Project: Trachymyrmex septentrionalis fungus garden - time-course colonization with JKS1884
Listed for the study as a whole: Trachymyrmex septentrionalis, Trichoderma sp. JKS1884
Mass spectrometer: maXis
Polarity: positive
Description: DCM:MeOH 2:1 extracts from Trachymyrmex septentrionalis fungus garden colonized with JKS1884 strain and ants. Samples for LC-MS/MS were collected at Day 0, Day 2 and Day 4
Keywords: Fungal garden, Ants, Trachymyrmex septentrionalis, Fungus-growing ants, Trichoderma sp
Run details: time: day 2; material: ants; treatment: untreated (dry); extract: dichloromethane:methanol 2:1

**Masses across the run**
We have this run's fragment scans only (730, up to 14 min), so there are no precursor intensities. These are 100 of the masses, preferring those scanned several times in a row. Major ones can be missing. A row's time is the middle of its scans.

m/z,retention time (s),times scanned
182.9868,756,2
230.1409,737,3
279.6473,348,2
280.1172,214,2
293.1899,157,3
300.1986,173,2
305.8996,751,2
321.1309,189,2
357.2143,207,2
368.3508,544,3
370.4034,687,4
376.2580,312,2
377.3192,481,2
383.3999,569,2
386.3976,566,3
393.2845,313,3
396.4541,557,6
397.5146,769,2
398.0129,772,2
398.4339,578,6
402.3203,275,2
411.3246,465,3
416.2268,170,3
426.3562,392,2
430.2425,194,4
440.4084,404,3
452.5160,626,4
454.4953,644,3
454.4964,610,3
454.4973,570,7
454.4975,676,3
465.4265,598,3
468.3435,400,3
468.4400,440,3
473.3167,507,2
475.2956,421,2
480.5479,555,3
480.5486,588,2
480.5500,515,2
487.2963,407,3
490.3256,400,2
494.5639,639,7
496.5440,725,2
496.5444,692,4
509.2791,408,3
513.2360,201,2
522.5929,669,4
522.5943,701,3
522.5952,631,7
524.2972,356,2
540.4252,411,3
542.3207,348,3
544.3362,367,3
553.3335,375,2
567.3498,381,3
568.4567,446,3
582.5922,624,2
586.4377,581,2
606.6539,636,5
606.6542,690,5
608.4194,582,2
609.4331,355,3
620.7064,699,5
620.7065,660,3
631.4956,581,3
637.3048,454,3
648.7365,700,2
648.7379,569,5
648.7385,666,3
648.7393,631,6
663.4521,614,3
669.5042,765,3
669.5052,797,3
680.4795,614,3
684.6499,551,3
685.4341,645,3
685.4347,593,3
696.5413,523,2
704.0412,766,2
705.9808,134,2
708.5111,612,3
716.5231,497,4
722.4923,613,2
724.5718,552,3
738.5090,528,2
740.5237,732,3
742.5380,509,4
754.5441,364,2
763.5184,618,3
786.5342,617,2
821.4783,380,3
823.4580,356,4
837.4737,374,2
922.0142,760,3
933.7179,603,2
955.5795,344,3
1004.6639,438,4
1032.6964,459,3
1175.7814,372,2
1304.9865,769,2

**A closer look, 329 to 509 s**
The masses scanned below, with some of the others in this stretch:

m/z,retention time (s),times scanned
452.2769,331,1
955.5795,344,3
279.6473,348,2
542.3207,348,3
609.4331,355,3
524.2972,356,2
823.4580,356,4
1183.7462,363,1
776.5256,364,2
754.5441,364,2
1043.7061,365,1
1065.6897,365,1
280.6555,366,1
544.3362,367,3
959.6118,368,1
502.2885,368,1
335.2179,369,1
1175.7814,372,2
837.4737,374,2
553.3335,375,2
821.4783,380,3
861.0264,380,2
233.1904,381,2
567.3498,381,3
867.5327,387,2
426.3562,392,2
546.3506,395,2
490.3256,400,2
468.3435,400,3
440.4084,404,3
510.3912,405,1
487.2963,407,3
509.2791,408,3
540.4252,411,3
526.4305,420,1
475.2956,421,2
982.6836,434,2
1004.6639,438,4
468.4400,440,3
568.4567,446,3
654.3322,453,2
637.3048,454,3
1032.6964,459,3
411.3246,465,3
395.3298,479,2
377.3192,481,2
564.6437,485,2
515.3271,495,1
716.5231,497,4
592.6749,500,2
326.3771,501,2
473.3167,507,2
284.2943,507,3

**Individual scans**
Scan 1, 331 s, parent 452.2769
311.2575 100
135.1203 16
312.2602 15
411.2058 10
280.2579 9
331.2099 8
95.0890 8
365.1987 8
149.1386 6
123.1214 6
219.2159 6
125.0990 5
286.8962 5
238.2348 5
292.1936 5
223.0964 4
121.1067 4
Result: Level 3: LPE 16:1 | C21H42NO7P | [M+H]+.

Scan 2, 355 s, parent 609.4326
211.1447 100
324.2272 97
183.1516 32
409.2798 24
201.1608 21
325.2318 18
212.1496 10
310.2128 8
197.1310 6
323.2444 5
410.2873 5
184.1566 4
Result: Fragments: 409.2798 C16H37N6O6+, 211.1447 C11H19N2O2+. Ion C31H57N6O6+, likely [M+H]+ of C31H56N6O6; structure open.
Chance of each structure for C31H56N6O6 [M+H]+: CCC(C)C(NC(=O)C1CCCN1)C(=O)NC(CC(C)C)C(=O)NC(C)(C)C(=O)N1CCCC1C(=O)NC(CO)C(C)C (0.13) | none of these (0.87)

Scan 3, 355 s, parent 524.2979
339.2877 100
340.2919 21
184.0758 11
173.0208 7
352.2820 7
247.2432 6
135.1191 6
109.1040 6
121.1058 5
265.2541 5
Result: The ion is C24H47NO9P+. A better scan would help confirm this.

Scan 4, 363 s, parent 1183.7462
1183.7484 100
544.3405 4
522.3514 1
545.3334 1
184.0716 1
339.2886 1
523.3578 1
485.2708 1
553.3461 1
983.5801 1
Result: Ion formula probably C57H100N12NaO13+. Another ion of the same compound would help confirm this.

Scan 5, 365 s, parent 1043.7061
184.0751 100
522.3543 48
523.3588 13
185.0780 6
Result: The ion is C52H105N2O14P2+. Likely class: Glycerophospholipids.

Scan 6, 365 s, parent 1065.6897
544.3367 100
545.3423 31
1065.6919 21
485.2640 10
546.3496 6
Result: The ion is C52H104N2NaO14P2+. Much of the strong signal is not assigned to this ion.

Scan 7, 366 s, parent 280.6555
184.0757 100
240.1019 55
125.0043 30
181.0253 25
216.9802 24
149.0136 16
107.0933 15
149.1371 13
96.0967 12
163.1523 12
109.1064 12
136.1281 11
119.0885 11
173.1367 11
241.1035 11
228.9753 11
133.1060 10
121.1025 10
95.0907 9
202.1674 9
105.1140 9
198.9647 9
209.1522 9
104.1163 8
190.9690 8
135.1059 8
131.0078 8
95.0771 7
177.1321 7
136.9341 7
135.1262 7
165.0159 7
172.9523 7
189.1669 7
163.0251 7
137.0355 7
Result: Reads as inorganic or metal-containing ion. A better scan would help confirm this.

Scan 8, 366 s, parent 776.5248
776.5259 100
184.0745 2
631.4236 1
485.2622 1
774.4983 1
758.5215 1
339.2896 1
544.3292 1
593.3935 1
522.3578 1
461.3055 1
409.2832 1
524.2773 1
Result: Fragment formulas: 524.2773 C27H43NO7P+, 461.3055 C24H46O6P+, 339.2896 C21H39O3+, 184.0745 C5H15NO4P+. PC 36:7, C44H74NO8P, [M+H]+; phosphatidylcholine by its class-specific fragments.

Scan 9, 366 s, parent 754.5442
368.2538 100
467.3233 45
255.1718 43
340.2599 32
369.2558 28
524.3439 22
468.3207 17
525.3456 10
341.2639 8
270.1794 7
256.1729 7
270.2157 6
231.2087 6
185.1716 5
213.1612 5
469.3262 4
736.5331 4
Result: Fragments: 736.5331 C38H70N7O7+, 468.3207 C23H42N5O5+, 270.1794 C8H24N5O5+, 255.1718 C13H23N2O3+, 231.2087 C12H27N2O2+, 213.1612 C11H21N2O2+. [M+H]+ of C38H71N7O8; a weak lead is Hypocrin NPDG C, CCCCCCCC(=O)NC(C)(C)C(=O)NCC(=O)NC(CC(C)C)C(=O)NC(C)(C)C(=O)NCC(=O)NC(C(=O)NC(CO)CC(C)C)C(C)CC or something close to it. Likely class: Polypeptides.

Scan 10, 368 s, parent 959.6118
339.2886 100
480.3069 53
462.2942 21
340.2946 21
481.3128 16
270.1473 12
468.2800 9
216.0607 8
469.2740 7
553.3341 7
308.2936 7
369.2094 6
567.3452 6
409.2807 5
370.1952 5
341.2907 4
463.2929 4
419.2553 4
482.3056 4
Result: Peaks explained: 553.3341 C25H49N2O11+, 270.1473 C10H25NO5P+. The ion is C46H93N2O14P2+.

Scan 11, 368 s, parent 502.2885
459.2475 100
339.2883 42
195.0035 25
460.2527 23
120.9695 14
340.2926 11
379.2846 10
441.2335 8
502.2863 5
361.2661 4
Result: Fragments: 459.2475 C21H41NaO7P+, 339.2883 C19H40NaO3+, 195.0035 C3H9NaO6P+. Lipid LPE 18:1 (C23H46NO7P, [M+Na]+), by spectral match.

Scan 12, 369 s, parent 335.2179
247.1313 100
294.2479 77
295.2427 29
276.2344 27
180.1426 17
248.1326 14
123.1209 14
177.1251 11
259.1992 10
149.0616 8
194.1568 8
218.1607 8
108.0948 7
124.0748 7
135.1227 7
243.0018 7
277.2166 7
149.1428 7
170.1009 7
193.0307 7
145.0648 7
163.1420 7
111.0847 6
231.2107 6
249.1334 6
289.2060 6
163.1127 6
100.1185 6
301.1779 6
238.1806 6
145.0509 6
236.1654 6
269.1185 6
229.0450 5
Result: Assigned ions: 247.1313 C13H20NaO3+, 177.1251 C10H18NaO+, 149.0616 C9H9O2+, 145.0648 C10H9O+. A weak lead: FA 18:2;O2, C18H32O4, [M+Na]+. Much of the strong signal is not assigned to this ion.

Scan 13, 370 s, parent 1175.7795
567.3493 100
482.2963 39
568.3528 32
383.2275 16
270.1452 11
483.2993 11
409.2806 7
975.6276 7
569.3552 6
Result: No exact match. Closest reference: Trichodermide D, CCC(C)C(NC(=O)C(CCC(N)=O)NC(=O)C(C)(C)NC(C)=O)C(=O)NC(C(=O)NC(C)(C)C(=O)N1CCCC1C(=O)NC(C(=O)NC(CC(C)C)C(=O)NC(C)(C)C(=O)N1CCCC1C(=O)NC(CO)C(C)C)C(C)CC)C(C)C ([M+H]+ 1161.7606), shifted by +14.0157 (+CH2). Likely C58H102N12O13, observed as [M+H]+. Suggests one more CH2 (methylated form or homolog).

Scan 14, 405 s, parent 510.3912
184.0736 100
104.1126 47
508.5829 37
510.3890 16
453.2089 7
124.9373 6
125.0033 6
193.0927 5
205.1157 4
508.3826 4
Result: Ion C26H57NO6P+, likely [M+H]+ of C26H56NO6P; structure open. Likely class: Glycerophospholipids.
Chance of each structure: CCCCCCCCCCCCCCCCCOCC(COP(=O)([O-])OCC[N+](C)(C)C)OC as [M+H]+ (0.04) | 1-O-Hexadecyl-2-O-ethyl-glycero-3-phosphocholine, CCCCCCCCCCCCCCCCOCC(COP(=O)(O)OCC[N+](C)(C)C)OCC as [M+H]+ (0.04) | CCCCCCCCCCCCCCCCCCC(OP(=O)(O)OCC[N+](C)(C)C)C(O)CO as [M+H]+ (0.04) | none of these (0.88)

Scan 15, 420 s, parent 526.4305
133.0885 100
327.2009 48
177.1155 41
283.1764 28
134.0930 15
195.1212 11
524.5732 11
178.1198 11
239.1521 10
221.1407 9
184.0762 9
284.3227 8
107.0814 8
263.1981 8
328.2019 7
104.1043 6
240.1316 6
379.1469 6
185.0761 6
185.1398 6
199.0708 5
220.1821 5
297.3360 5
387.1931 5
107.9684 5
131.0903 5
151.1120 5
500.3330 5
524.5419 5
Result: Assigned product ions: 327.2009 C14H31O8+, 283.1764 C12H27O7+, 151.1120 C10H15O+. The ion is C27H60NO8+. Likely class: Organooxygen compounds.

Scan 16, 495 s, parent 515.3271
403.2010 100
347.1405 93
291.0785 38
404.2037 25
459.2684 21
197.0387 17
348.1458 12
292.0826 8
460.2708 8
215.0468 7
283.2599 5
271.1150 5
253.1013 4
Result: Assigned ions: 347.1405 C19H24O4P+, 291.0785 C15H16O4P+. Ion C31H48O4P+, likely [M+H]+ of C31H47O4P; structure open.
Chance of each structure for C31H47O4P [M+H]+: CC(=O)CP(=O)(Oc1ccc(C(C)(C)C)cc1C(C)(C)C)Oc1ccc(C(C)(C)C)cc1C(C)(C)C (in silico) (0.06) | CC(C)(C)c1cc2c(c(C(C)(C)C)c1)OP(=O)(O)Oc1c(cc(C(C)(C)C)cc1C(C)(C)C)CCC2 (0.06) | none of these (0.88)

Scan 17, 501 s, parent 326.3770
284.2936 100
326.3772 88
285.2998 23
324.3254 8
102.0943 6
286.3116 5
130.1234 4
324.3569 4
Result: The ion is C22H48N+. A better scan would help confirm this.

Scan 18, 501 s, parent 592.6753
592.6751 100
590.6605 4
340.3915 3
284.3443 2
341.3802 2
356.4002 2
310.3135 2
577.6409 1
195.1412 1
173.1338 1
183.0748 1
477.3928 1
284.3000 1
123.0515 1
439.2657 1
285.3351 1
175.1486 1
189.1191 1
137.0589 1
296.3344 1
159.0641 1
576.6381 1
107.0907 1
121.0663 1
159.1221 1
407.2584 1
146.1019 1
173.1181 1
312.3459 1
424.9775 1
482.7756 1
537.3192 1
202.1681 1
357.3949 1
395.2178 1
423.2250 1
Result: The ion is C41H86N+. A better scan would help confirm this.

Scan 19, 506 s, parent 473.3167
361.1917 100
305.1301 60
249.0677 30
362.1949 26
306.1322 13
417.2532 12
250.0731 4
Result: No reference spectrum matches. Formula candidates: C31H41N2O2+, score 0.13.

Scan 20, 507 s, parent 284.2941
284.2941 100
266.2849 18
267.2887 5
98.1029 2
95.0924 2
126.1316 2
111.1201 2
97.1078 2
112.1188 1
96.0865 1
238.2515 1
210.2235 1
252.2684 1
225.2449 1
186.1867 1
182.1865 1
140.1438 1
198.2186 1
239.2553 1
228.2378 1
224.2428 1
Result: Ion C18H38NO+, likely [M+H]+ of C18H37NO; structure open. A better scan would help confirm this.

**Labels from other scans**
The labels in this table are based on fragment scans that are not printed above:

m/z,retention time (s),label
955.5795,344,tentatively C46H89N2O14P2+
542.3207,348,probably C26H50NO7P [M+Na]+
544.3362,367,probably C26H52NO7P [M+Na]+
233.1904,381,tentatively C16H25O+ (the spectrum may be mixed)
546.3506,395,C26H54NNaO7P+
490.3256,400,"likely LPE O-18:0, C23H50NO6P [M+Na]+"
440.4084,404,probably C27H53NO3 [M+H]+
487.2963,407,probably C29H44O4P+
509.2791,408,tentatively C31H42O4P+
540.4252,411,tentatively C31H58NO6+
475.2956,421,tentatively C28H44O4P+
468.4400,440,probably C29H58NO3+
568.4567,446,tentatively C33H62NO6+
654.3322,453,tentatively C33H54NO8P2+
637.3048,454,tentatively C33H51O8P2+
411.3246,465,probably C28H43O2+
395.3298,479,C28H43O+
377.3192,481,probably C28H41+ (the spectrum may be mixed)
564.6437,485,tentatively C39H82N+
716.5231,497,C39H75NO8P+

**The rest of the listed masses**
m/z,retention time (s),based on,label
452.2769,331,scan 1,"LPE 16:1, C21H42NO7P [M+H]+"
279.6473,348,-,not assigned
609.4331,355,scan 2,probably C31H56N6O6 [M+H]+
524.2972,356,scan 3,probably C24H47NO9P+
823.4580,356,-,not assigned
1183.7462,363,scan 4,tentatively C57H100N12NaO13+
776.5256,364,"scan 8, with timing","PC 36:7, C44H74NO8P [M+H]+, though it may just be [M+Na]+ of the molecule that gives 754.5441 (tentatively Hypocrin NPDG C or an isomer)"
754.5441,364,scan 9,"tentatively Hypocrin NPDG C or an isomer, C38H71N7O8 [M+H]+"
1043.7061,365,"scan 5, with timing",probably [2M+H]+ of the molecule that gives 544.3362 (C26H52NO7P)
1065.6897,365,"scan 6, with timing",probably [2M+Na]+ of the molecule that gives 544.3362 (C26H52NO7P)
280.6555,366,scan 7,probably an inorganic or metal-containing ion
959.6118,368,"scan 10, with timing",probably [2M+H]+ of the molecule that gives 502.2885 (putatively LPE 18:1)
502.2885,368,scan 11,"putatively LPE 18:1, C23H46NO7P [M+Na]+"
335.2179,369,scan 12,"tentatively FA 18:2;O2, C18H32O4 [M+Na]+ (the spectrum may be mixed)"
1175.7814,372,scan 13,probably C58H102N12O13 [M+H]+
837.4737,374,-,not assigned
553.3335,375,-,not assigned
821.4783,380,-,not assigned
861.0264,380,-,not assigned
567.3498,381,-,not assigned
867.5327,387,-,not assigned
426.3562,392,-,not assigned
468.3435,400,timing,probably [M+H]+ of the molecule that gives 490.3256 (likely LPE O-18:0)
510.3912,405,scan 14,probably C26H56NO6P [M+H]+
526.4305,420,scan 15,C27H60NO8+
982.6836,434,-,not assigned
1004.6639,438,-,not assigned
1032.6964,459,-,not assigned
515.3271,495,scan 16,probably C31H47O4P [M+H]+
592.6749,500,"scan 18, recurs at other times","probably C41H86N+ (perhaps background, or a peak's tail)"
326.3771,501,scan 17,probably C22H48N+
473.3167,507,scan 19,not assigned
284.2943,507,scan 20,probably C18H37NO [M+H]+

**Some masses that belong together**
- At 367 s, 3 masses probably come from one molecule, C26H52NO7P: 544.3362 [M+Na]+, 1043.7061 [2M+H]+ and 1065.6897 [2M+Na]+.
- At 368 s, 2 masses probably come from one molecule, putatively LPE 18:1 (C23H46NO7P): 502.2885 [M+Na]+ and 959.6118 [2M+H]+.
- At 400 s, 2 masses probably come from one molecule, likely LPE O-18:0 (C23H50NO6P): 490.3256 [M+Na]+ and 468.3435 [M+H]+.